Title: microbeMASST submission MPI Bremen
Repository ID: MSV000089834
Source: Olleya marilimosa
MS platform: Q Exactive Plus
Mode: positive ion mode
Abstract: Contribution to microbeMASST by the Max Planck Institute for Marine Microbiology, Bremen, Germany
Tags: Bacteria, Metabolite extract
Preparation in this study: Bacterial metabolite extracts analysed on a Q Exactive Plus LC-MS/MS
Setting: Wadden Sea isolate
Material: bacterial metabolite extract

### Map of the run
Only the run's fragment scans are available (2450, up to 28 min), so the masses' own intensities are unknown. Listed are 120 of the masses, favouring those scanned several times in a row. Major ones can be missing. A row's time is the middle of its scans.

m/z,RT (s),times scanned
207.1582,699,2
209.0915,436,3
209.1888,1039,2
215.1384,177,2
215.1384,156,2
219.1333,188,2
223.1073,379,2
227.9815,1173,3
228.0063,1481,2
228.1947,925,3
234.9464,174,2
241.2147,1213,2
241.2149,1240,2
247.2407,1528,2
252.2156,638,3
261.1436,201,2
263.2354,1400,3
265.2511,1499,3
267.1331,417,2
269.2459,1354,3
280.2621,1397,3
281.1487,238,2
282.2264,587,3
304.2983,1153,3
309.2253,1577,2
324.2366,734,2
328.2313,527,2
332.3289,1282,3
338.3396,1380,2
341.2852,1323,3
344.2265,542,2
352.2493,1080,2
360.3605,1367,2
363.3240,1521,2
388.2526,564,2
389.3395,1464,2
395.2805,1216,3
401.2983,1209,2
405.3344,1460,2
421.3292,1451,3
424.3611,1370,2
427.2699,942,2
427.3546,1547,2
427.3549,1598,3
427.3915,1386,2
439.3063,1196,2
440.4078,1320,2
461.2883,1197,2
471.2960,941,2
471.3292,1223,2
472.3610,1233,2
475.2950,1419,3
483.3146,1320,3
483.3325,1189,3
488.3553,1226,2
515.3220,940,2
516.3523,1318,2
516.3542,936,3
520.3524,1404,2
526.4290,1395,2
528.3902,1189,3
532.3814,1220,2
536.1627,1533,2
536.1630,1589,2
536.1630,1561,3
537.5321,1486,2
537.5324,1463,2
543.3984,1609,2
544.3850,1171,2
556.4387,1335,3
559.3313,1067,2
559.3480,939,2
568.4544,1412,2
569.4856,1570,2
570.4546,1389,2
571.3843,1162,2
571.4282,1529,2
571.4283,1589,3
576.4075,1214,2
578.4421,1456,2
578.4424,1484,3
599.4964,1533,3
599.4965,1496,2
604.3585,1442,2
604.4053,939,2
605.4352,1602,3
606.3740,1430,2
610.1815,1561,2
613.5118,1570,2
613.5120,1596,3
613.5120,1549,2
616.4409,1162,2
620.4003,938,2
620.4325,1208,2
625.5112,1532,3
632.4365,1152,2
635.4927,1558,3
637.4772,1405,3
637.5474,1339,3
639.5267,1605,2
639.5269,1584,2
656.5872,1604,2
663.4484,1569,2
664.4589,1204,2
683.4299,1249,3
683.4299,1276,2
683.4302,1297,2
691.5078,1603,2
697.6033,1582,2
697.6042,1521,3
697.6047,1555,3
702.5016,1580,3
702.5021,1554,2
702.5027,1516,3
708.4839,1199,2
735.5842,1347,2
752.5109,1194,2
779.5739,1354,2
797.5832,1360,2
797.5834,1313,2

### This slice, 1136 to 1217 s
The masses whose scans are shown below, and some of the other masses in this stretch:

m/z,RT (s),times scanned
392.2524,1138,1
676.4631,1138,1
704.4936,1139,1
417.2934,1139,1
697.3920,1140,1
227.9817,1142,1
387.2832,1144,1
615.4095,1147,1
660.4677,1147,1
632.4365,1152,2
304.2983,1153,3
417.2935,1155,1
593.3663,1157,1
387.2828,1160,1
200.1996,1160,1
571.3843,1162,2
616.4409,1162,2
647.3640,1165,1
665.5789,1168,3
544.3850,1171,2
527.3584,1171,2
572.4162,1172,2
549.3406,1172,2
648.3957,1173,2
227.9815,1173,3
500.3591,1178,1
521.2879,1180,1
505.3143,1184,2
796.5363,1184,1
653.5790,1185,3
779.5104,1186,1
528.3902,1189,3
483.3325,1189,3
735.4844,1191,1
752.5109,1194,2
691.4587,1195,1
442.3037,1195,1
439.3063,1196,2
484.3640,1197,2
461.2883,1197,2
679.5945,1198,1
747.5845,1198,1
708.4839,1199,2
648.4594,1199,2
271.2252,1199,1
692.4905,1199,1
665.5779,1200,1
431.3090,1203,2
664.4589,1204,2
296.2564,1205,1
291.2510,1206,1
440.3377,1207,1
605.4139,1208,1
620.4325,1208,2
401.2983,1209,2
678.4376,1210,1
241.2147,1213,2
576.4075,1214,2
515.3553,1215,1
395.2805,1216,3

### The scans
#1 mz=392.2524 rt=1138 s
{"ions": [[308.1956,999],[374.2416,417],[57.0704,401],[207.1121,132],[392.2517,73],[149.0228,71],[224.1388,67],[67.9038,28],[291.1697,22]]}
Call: Ion formula probably C21H34N3O4+. Estimated probability 0.75.
Peak formulas, by exact mass: 57.0704: C4H9+; 149.0228: C8H5O3+; 207.1121: C11H15N2O2+; 224.1388: C11H18N3O2+; 308.1956: C16H26N3O3+ (loss of C5H8O); 374.2416: C21H32N3O3+ (loss of H2O); 392.2517: C21H34N3O4+ (precursor)

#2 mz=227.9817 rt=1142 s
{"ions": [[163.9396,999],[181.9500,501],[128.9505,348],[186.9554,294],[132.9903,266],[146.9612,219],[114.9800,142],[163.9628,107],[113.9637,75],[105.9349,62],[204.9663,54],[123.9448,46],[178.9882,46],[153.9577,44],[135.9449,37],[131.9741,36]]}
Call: Likely inorganic or metal-containing ion. Estimated probability 0.80.

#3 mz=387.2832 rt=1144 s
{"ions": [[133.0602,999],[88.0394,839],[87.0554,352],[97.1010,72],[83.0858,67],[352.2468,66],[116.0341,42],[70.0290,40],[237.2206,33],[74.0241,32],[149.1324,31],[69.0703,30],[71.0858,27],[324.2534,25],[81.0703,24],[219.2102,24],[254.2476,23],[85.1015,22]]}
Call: Likely formula C20H38N2O5 ([M+H]+, ion C20H39N2O5+). Estimated probability 0.98.
Peak formulas, by exact mass: 70.0290: C3H4NO+; 83.0858: C6H11+; 87.0554: C3H7N2O+; 88.0394: C3H6NO2+; 97.1010: C7H13+; 116.0341: C4H6NO3+; 133.0602: C4H9N2O3+; 352.2468: C20H34NO4+ (loss of H2O + NH3)

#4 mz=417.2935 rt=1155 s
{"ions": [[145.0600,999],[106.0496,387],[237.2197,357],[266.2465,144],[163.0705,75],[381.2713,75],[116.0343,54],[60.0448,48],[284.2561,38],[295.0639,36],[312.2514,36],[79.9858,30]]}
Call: Likely formula C21H40N2O6 ([M+H]+, ion C21H41N2O6+). Estimated probability 0.95. Likely class: Carboxylic acids and derivatives.
Peak formulas, by exact mass: 60.0448: C2H6NO+; 106.0496: C3H8NO3+; 116.0343: C4H6NO3+; 145.0600: C5H9N2O3+; 163.0705: C5H11N2O4+; 237.2197: C16H29O+; 266.2465: C17H32NO+
Ranked candidates for C21H40N2O6 [M+H]+: CCCCCCCCCCCCCC(O)CC(=O)NCC(=O)NC(CO)C(=O)O (in silico), p=0.15; CC(C)CCCCCCCCCCC(O)CC(=O)NCC(=O)NC(CO)C(=O)O (in silico), p=0.06; other, p=0.79

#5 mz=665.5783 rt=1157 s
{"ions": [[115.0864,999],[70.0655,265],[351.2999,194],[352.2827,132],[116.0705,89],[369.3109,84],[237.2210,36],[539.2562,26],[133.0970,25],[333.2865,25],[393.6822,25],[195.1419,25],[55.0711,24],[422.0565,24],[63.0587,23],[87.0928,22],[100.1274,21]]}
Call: Likely formula C40H76N2O5 ([M+H]+, ion C40H77N2O5+). Estimated probability 0.97.
Peak formulas, by exact mass: 70.0655: C4H8N+; 115.0864: C5H11N2O+; 116.0705: C5H10NO2+; 351.2999: C21H39N2O2+; 352.2827: C21H38NO3+; 369.3109: C21H41N2O3+
Ranked candidates for C40H76N2O5 [M+H]+: CCCCCCCCCCCCCC(CC(=O)NC(CCCN)C(=O)O)OC(=O)CCCCCCCCCC1CC1CCCCCC, p=0.47; CCCCCCCCCC=CCCCCCCCC(=O)OC(CCCCCCCC)CCCCCCC(=O)NC(CCCN)C(=O)O, p=0.12; CCCCCCC=CCCCCCCCC(=O)OC(CCCCCCCCCC)CCCCCCCC(=O)NC(CCCN)C(=O)O, p=0.03; other, p=0.38

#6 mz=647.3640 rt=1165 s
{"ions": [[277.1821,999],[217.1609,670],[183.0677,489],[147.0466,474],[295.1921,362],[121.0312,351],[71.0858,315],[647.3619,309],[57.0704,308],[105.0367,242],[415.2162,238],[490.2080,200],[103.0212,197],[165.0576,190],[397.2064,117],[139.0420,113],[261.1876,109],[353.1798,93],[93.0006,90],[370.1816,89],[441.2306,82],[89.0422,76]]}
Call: By mass alone: 71.0858 C5H11+, 57.0704 C4H9+.

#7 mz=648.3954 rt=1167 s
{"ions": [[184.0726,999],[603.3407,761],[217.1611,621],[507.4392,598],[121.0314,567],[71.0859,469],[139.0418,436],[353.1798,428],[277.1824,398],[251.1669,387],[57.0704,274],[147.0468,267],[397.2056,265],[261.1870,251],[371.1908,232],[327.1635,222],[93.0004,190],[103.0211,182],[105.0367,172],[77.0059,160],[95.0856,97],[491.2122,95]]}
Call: Level 3: PC O-28:8 | C36H58NO7P | [M+H]+. Sum composition; the individual chains are not resolved.
Peak formulas, by exact mass: 57.0704: C4H9+; 71.0859: C5H11+; 95.0856: C7H11+; 184.0726: C5H15NO4P+; 251.1669: C18H21N+•; 277.1824: C20H23N+•; 603.3407: C34H52O7P+ (loss of C2H7N)

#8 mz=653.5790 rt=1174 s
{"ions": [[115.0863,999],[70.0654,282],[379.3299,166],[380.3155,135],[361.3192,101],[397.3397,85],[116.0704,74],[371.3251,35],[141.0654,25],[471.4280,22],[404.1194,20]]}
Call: Likely formula C39H76N2O5 ([M+H]+, ion C39H77N2O5+). Estimated probability 0.99. Likely class: Carboxylic acids and derivatives.
Peak formulas, by exact mass: 70.0654: C4H8N+; 115.0863: C5H11N2O+; 116.0704: C5H10NO2+; 379.3299: C23H43N2O2+; 380.3155: C23H42NO3+; 397.3397: C23H45N2O3+
Ranked candidates for C39H76N2O5 [M+H]+: CCCCCCCCCCCCCCCC(=O)OC(CCCCCCCCCCCCCCC)CC(=O)NC(CCCN)C(=O)O, p=0.45; other, p=0.55

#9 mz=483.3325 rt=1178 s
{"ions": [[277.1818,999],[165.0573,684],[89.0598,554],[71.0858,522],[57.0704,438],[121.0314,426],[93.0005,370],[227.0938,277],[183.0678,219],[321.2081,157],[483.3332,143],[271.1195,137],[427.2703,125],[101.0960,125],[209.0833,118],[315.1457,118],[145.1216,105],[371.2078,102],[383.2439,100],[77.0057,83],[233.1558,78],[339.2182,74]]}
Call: Ion formula C24H51O7S+; adduct and structure open. Another ion of the same compound would help confirm this. Estimated probability 0.92.
Peak formulas, by exact mass: 57.0704: C4H9+; 71.0858: C5H11+; 77.0057: C2H5OS+; 93.0005: C2H5O2S+; 101.0960: C6H13O+; 121.0314: C4H9O2S+; 145.1216: C8H17O2+; 165.0573: C6H13O3S+; 183.0678: C6H15O4S+; 209.0833: C8H17O4S+; 227.0938: C8H19O5S+; 233.1558: C12H25O2S+; 271.1195: C10H23O6S+; 277.1818: C14H29O3S+; 315.1457: C12H27O7S+; 321.2081: C16H33O4S+; 339.2182: C16H35O5S+; 371.2078: C16H35O7S+; 383.2439: C18H39O6S+; 427.2703: C20H43O7S+ (loss of C4H8); 483.3332: C24H51O7S+ (precursor)

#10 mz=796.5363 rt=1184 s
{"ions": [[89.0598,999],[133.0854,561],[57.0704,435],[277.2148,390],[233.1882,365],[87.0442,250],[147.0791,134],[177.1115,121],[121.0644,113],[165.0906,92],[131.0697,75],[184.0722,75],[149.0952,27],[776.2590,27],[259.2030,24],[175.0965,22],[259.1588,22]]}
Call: Likely formula C40H74O14 ([M+NH4]+, ion C40H78NO14+). Estimated probability 0.97.
Peak formulas, by exact mass: 57.0704: C4H9+; 87.0442: C4H7O2+; 89.0598: C4H9O2+; 121.0644: C8H9O+; 131.0697: C6H11O3+; 133.0854: C6H13O3+; 147.0791: C10H11O+; 165.0906: C10H13O2+; 177.1115: C8H17O4+; 233.1882: C16H25O+; 277.2148: C18H29O2+
Ranked candidates for C40H74O14 [M+NH4]+: Triton X-100.13, CC(C)(C)CC(C)(C)c1ccc(OCCOCCOCCOCCOCCOCCOCCOCCOCCOCCOCCOCCOCCO)cc1, p=0.48; CCCCCCCCc1ccc(OCCOCCOCCOCCOCCOCCOCCOCCOCCOCCOCCOCCOCCO)cc1, p=0.15; other, p=0.37

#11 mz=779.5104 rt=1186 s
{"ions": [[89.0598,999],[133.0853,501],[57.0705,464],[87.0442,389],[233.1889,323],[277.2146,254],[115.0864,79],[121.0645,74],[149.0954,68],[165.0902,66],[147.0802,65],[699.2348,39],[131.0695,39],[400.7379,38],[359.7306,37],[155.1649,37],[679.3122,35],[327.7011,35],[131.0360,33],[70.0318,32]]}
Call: Comes out with scan 10, and the two masses fit one molecule, C40H74O14, as [M+NH4]+ there and [M+H]+ here. Tentatively Triton X-100.13, CC(C)(C)CC(C)(C)c1ccc(OCCOCCOCCOCCOCCOCCOCCOCCOCCOCCOCCOCCOCCO)cc1 (C40H74O14, [M+H]+). Estimated probability 0.54. Likely class: Benzene and substituted derivatives.
Peak formulas, by exact mass: 57.0705: C4H9+; 87.0442: C4H7O2+; 89.0598: C4H9O2+; 121.0645: C8H9O+; 133.0853: C6H13O3+; 147.0802: C10H11O+; 149.0954: C10H13O+; 165.0902: C10H13O2+; 233.1889: C16H25O+; 277.2146: C18H29O2+
Ranked candidates for C40H74O14 [M+H]+: Triton X-100.13, CC(C)(C)CC(C)(C)c1ccc(OCCOCCOCCOCCOCCOCCOCCOCCOCCOCCOCCOCCOCCO)cc1, p=0.54; CCCCCCCCc1ccc(OCCOCCOCCOCCOCCOCCOCCOCCOCCOCCOCCOCCOCCO)cc1, p=0.05; other, p=0.41

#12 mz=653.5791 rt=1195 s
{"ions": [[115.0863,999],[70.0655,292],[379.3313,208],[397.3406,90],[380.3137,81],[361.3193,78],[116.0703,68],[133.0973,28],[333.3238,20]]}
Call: Likely formula C39H76N2O5 ([M+H]+, ion C39H77N2O5+). Estimated probability 0.99.
Peak formulas, by exact mass: 70.0655: C4H8N+; 115.0863: C5H11N2O+; 116.0703: C5H10NO2+; 379.3313: C23H43N2O2+; 380.3137: C23H42NO3+; 397.3406: C23H45N2O3+
Ranked candidates for C39H76N2O5 [M+H]+: CCCCCCCCCCCCCCCC(=O)OC(CCCCCCCCCCCCCCC)CC(=O)NC(CCCN)C(=O)O, p=0.45; other, p=0.55

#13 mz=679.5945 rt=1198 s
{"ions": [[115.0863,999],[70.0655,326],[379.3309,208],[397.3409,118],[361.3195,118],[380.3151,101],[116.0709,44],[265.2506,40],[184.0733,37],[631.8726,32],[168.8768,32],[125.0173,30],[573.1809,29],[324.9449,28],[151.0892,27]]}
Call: Likely formula C41H78N2O5 ([M+H]+, ion C41H79N2O5+). Estimated probability 0.97.
Peak formulas, by exact mass: 70.0655: C4H8N+; 115.0863: C5H11N2O+; 116.0709: C5H10NO2+; 361.3195: C23H41N2O+; 379.3309: C23H43N2O2+; 380.3151: C23H42NO3+; 397.3409: C23H45N2O3+
Ranked candidates for C41H78N2O5 [M+H]+: CCCCCCCCC=CCCCCCCCC(=O)OC(CCCCCCCCCCCCCCC)CC(=O)NC(CCCN)C(=O)O (in silico), p=0.13; CCCCCCCCC=CCCCCCCCC(=O)OC(CCCCCCCCC)CCCCCCCC(=O)NC(CCCN)C(=O)O, p=0.06; CCCCCCCCC=CCCCCCCCC(=O)OC(CCCCCC)CCCCCCCCCCC(=O)NC(CCCN)C(=O)O (in silico), p=0.03; other, p=0.78

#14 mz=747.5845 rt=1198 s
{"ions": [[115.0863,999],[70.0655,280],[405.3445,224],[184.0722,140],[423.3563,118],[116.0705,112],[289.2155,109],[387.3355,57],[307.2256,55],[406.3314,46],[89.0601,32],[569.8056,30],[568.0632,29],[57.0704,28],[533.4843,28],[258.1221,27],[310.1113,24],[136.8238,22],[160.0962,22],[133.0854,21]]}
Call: Ion formula probably C44H79N2O7+. Estimated probability 0.81.
Peak formulas, by exact mass: 70.0655: C4H8N+; 115.0863: C5H11N2O+; 116.0705: C5H10NO2+; 289.2155: C19H29O2+; 307.2256: C19H31O3+; 387.3355: C25H43N2O+; 406.3314: C25H44NO3+; 423.3563: C25H47N2O3+

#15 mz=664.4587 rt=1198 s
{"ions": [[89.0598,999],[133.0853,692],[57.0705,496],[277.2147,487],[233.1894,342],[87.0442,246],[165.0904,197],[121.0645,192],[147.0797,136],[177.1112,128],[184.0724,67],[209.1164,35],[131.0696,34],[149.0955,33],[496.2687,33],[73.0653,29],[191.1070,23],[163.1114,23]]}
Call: Likely formula C34H62O11 ([M+NH4]+, ion C34H66NO11+). Estimated probability 0.98.
Peak formulas, by exact mass: 57.0705: C4H9+; 87.0442: C4H7O2+; 89.0598: C4H9O2+; 121.0645: C8H9O+; 133.0853: C6H13O3+; 147.0797: C10H11O+; 165.0904: C10H13O2+; 177.1112: C8H17O4+; 233.1894: C16H25O+; 277.2147: C18H29O2+
Ranked candidates for C34H62O11 [M+NH4]+: Oxtoxynol-10, CC(C)(C)CC(C)(C)c1ccc(OCCOCCOCCOCCOCCOCCOCCOCCOCCOCCO)cc1, p=0.48; CCCCCCCCc1ccc(OCCOCCOCCOCCOCCOCCOCCOCCOCCOCCO)cc1, p=0.10; other, p=0.42

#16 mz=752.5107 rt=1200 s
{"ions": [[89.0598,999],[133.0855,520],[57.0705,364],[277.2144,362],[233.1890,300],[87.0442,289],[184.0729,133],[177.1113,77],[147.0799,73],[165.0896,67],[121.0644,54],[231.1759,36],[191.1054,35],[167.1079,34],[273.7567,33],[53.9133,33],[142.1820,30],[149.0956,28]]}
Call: Likely CC(C)(C)CC(C)(C)c1ccc(OCCOCCOCCOCCOCCOCCOCCOCCOCCOCCOCCOCCO)cc1 (C38H70O13, [M+NH4]+). Estimated probability 0.74. Likely class: Benzene and substituted derivatives.
Peak formulas, by exact mass: 57.0705: C4H9+; 87.0442: C4H7O2+; 89.0598: C4H9O2+; 121.0644: C8H9O+; 133.0855: C6H13O3+; 147.0799: C10H11O+; 177.1113: C8H17O4+; 233.1890: C16H25O+; 277.2144: C18H29O2+
Ranked candidates for C38H70O13 [M+NH4]+: CC(C)(C)CC(C)(C)c1ccc(OCCOCCOCCOCCOCCOCCOCCOCCOCCOCCOCCOCCO)cc1, p=0.74; CCCCCCCCc1ccc(OCCOCCOCCOCCOCCOCCOCCOCCOCCOCCOCCOCCO)cc1, p=0.04; other, p=0.22

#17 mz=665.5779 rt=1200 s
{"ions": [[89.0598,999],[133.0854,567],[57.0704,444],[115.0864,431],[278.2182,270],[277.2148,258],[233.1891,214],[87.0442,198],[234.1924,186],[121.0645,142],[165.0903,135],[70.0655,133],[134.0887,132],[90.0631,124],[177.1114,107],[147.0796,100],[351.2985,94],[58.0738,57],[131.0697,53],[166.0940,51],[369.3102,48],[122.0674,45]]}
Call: Likely formula C40H76N2O5 ([M+H]+, ion C40H77N2O5+). Estimated probability 0.87. Likely class: Carboxylic acids and derivatives. A better scan would help confirm this.
Peak formulas, by exact mass: 57.0704: C4H9+; 70.0655: C4H8N+; 87.0442: C4H7O2+; 115.0864: C5H11N2O+; 121.0645: C8H9O+; 131.0697: C6H11O3+; 147.0796: C10H11O+; 165.0903: C10H13O2+; 233.1891: C16H25O+; 277.2148: C18H29O2+; 351.2985: C21H39N2O2+; 369.3102: C21H41N2O3+
Ranked candidates for C40H76N2O5 [M+H]+: CCCCCCCCCCCCCC(CC(=O)NC(CCCN)C(=O)O)OC(=O)CCCCCCCCCC1CC1CCCCCC, p=0.23; CCCCCCCCCC=CCCCCCCCC(=O)OC(CCCCCCCC)CCCCCCC(=O)NC(CCCN)C(=O)O, p=0.12; other, p=0.65

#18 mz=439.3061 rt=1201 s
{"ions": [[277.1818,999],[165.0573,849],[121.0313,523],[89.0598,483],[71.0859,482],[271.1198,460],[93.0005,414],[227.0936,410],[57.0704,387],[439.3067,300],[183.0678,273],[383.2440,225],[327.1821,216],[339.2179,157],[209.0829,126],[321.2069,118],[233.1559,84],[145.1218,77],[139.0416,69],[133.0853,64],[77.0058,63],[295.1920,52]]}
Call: Formula candidates: C22H47O6S+ 0.46. Losses from the precursor: C4H8 to 383.2440. By mass alone: 89.0598 C4H9O2+, 71.0859 C5H11+, 57.0704 C4H9+.

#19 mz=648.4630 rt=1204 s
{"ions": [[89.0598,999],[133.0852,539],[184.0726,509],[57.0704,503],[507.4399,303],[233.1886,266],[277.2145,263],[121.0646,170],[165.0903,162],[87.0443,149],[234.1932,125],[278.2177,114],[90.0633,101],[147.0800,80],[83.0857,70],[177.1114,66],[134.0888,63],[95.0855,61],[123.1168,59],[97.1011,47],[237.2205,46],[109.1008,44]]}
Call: By mass alone: 123.1168 C9H15+, 121.0646 C8H9O+, 95.0855 C7H11+, 89.0598 C4H9O2+, 87.0443 C4H7O2+, 83.0857 C6H11+, 57.0704 C4H9+.

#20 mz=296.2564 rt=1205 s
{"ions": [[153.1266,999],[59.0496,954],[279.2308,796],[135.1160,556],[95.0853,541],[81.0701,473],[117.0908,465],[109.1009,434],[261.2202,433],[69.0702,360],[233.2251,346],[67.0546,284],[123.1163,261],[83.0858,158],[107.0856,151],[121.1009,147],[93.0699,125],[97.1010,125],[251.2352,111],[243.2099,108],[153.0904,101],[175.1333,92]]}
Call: Ion formula C18H34NO2+; adduct and structure open. A better scan would help confirm this. Estimated probability 0.91.
Peak formulas, by exact mass: 59.0496: C3H7O+; 67.0546: C5H7+; 69.0702: C5H9+; 81.0701: C6H9+; 83.0858: C6H11+; 93.0699: C7H9+; 95.0853: C7H11+; 97.1010: C7H13+; 107.0856: C8H11+; 109.1009: C8H13+; 117.0908: C6H13O2+; 121.1009: C9H13+; 123.1163: C9H15+; 135.1160: C10H15+; 153.0904: C9H13O2+; 153.1266: C10H17O+; 233.2251: C17H29+ (loss of CH5NO2); 243.2099: C18H27+ (loss of 2 H2O + NH3); 251.2352: C17H31O+ (loss of CH3NO); 261.2202: C18H29O+ (loss of H2O + NH3); 279.2308: C18H31O2+ (loss of NH3)

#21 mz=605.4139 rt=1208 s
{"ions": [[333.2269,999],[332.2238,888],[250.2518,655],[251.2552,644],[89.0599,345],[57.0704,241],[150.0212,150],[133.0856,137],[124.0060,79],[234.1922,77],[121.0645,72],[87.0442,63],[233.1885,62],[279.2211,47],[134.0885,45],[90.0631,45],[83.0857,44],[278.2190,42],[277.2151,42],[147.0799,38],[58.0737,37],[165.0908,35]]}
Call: Formula candidates: C34H57N2O7+ 0.17. By mass alone: 133.0856 C6H13O3+, 121.0645 C8H9O+, 89.0599 C4H9O2+, 87.0442 C4H7O2+, 57.0704 C4H9+.

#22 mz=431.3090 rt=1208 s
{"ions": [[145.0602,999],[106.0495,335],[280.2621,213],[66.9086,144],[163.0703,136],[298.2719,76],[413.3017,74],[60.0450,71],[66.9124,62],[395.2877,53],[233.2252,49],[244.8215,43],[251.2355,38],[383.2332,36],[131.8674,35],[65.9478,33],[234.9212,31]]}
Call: Likely formula C22H42N2O6 ([M+H]+, ion C22H43N2O6+). Estimated probability 0.98.
Peak formulas, by exact mass: 60.0450: C2H6NO+; 106.0495: C3H8NO3+; 145.0602: C5H9N2O3+; 163.0703: C5H11N2O4+; 233.2252: C17H29+; 280.2621: C18H34NO+; 298.2719: C18H36NO2+; 395.2877: C22H39N2O4+ (loss of 2 H2O); 413.3017: C22H41N2O5+ (loss of H2O)

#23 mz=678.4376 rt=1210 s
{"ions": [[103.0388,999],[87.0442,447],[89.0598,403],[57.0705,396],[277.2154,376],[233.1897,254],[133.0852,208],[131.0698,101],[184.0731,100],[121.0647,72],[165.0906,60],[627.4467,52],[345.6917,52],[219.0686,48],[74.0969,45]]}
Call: Likely formula C34H60O12 ([M+NH4]+, ion C34H64NO12+). Estimated probability 0.96.
Peak formulas, by exact mass: 57.0705: C4H9+; 87.0442: C4H7O2+; 89.0598: C4H9O2+; 103.0388: C4H7O3+; 121.0647: C8H9O+; 131.0698: C6H11O3+; 133.0852: C6H13O3+; 165.0906: C10H13O2+; 233.1897: C16H25O+; 277.2154: C18H29O2+
Ranked candidates for C34H60O12 [M+NH4]+: CC(C)(C)CC(C)(C)c1ccc(OCCOCCOCCOCCOCCOCCOCCOCCOCCOCC(=O)O)cc1 (in silico), p=0.13; CCCCCCCCc1ccc(OCCOCCOCCOCCOCCOCCOCCOCCOCCOCC(=O)O)cc1, p=0.09; other, p=0.78

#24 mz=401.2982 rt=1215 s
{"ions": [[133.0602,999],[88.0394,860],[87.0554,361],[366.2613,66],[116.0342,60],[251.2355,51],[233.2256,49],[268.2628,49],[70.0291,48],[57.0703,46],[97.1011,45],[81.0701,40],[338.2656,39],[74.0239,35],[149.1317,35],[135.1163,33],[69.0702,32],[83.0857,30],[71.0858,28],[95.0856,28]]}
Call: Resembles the [M+H]+ spectrum of 3-hydroxyhexadecanoyl asparagine (CCCCCCCCCCCCCC(O)CC(=O)NC(CC(N)=O)C(=O)O, m/z 387.2853); the precursor differs by +CH2. Likely C21H40N2O5, observed as [M+H]+. Suggests one more CH2 (methylated form or homolog).
Peak formulas, by exact mass: 57.0703: C4H9+; 69.0702: C5H9+; 70.0291: C3H4NO+; 71.0858: C5H11+; 74.0239: C2H4NO2+; 81.0701: C6H9+; 83.0857: C6H11+; 87.0554: C3H7N2O+; 88.0394: C3H6NO2+; 95.0856: C7H11+; 97.1011: C7H13+; 116.0342: C4H6NO3+; 133.0602: C4H9N2O3+; 135.1163: C10H15+; 149.1317: C11H17+; 233.2256: C17H29+; 251.2355: C17H31O+; 268.2628: C17H34NO+; 366.2613: C21H36NO4+ (loss of H2O + NH3)

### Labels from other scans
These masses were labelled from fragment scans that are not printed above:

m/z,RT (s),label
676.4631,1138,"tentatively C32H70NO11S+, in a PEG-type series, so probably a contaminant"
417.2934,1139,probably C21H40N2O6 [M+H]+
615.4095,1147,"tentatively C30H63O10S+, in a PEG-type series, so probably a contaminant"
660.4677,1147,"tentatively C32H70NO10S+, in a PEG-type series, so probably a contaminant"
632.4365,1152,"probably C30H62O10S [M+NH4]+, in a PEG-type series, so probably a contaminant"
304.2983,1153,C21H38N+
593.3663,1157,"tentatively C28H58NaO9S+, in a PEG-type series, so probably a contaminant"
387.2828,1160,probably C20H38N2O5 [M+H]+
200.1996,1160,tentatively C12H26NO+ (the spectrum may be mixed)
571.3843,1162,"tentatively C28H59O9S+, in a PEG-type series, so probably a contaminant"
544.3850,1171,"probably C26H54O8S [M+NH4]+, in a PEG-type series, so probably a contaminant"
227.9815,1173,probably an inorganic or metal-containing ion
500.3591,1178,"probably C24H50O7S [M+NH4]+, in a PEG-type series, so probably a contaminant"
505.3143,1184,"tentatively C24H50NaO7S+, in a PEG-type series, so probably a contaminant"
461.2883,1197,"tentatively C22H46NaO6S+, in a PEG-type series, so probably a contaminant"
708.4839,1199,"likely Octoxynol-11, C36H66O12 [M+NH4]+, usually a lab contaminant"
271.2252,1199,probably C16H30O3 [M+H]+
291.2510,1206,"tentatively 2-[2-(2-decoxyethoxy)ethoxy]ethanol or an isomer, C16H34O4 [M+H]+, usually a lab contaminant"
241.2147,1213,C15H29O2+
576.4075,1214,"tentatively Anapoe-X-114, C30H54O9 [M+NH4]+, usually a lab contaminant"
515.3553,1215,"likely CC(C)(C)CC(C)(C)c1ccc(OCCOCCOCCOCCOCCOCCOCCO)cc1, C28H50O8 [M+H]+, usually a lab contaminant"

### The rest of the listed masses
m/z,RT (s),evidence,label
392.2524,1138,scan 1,tentatively C21H34N3O4+
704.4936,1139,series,"likely a PEG-type polymer or detergent, one of a series 44.026 Da apart in neutral mass"
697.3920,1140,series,"likely a PEG-type polymer or detergent, one of a series 44.026 Da apart in neutral mass"
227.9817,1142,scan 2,probably an inorganic or metal-containing ion
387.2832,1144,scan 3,probably C20H38N2O5 [M+H]+
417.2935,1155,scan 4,probably C21H40N2O6 [M+H]+
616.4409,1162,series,"likely a PEG-type polymer or detergent, one of a series 44.026 Da apart in neutral mass"
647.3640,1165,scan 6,not assigned
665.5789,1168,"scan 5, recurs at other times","probably C40H76N2O5 [M+H]+ (perhaps background, or a peak's tail)"
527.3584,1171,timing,"probably [M+H]+ of the molecule that gives 544.3850 (C26H54O8S), in a PEG-type series, so probably a contaminant"
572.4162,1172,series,"likely a PEG-type polymer or detergent, one of a series 44.026 Da apart in neutral mass"
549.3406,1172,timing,"probably [M+Na]+ of the molecule that gives 544.3850 (C26H54O8S), in a PEG-type series, so probably a contaminant"
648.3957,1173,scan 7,"PC O-28:8, C36H58NO7P [M+H]+"
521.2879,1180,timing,"probably [M+K]+ of the molecule that gives 500.3591 (C24H50O7S), in a PEG-type series, so probably a contaminant"
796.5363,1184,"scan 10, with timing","probably [M+NH4]+ of the molecule that gives 779.5104 (tentatively Triton X-100.13), usually a lab contaminant"
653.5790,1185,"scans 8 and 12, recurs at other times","probably C39H76N2O5 [M+H]+ (perhaps background, or a peak's tail)"
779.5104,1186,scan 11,"tentatively Triton X-100.13, C40H74O14 [M+H]+, usually a lab contaminant"
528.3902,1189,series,"likely a PEG-type polymer or detergent, one of a series 44.026 Da apart in neutral mass"
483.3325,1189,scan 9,"probably C24H51O7S+, in a PEG-type series, so probably a contaminant"
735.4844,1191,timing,"probably [M+H]+ of the molecule that gives 752.5109 (C38H70O13), usually a lab contaminant"
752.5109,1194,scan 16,"likely CC(C)(C)CC(C)(C)c1ccc(OCCOCCOCCOCCOCCOCCOCCOCCOCCOCCOCCOCCO)cc1, C38H70O13 [M+NH4]+, usually a lab contaminant"
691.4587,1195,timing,"probably [M+H]+ of the molecule that gives 708.4839 (likely Octoxynol-11), usually a lab contaminant"
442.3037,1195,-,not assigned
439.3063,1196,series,"likely a PEG-type polymer or detergent, one of a series 44.026 Da apart in neutral mass"
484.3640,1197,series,"likely a PEG-type polymer or detergent, one of a series 44.026 Da apart in neutral mass"
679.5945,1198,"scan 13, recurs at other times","probably C41H78N2O5 [M+H]+ (perhaps background, or a peak's tail)"
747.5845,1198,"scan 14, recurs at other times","tentatively C44H79N2O7+ (perhaps background, or a peak's tail)"
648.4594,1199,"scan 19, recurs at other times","not assigned (perhaps background, or a peak's tail)"
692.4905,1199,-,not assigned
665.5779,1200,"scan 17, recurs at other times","probably C40H76N2O5 [M+H]+ (perhaps background, or a peak's tail)"
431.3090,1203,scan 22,probably C22H42N2O6 [M+H]+
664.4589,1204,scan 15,"probably C34H62O11 [M+NH4]+, in a PEG-type series, so probably a contaminant"
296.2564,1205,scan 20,probably C18H34NO2+
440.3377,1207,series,"likely a PEG-type polymer or detergent, one of a series 44.026 Da apart in neutral mass"
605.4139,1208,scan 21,not assigned
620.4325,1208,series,"likely a PEG-type polymer or detergent, one of a series 44.026 Da apart in neutral mass"
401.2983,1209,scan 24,probably C21H40N2O5 [M+H]+
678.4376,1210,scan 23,"probably C34H60O12 [M+NH4]+, in a PEG-type series, so probably a contaminant"
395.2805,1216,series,"likely a PEG-type polymer or detergent, one of a series 44.026 Da apart in neutral mass"

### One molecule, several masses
- At 1171 s, 3 masses probably come from one molecule, C26H54O8S, in a PEG-type series, so probably a contaminant: 544.3850 [M+NH4]+, 527.3584 [M+H]+ and 549.3406 [M+Na]+.
- At 1178 s, 2 masses probably come from one molecule, C24H50O7S, in a PEG-type series, so probably a contaminant: 500.3591 [M+NH4]+ and 521.2879 [M+K]+.
- At 1186 s, 2 masses probably come from one molecule, tentatively Triton X-100.13 (C40H74O14), usually a lab contaminant: 779.5104 [M+H]+ and 796.5363 [M+NH4]+.
- At 1194 s, 2 masses probably come from one molecule, likely CC(C)(C)CC(C)(C)c1ccc(OCCOCCOCCOCCOCCOCCOCCOCCOCCOCCOCCOCCO)cc1 (C38H70O13), usually a lab contaminant: 752.5109 [M+NH4]+ and 735.4844 [M+H]+.
- At 1199 s, 2 masses probably come from one molecule, likely Octoxynol-11 (C36H66O12), usually a lab contaminant: 708.4839 [M+NH4]+ and 691.4587 [M+H]+.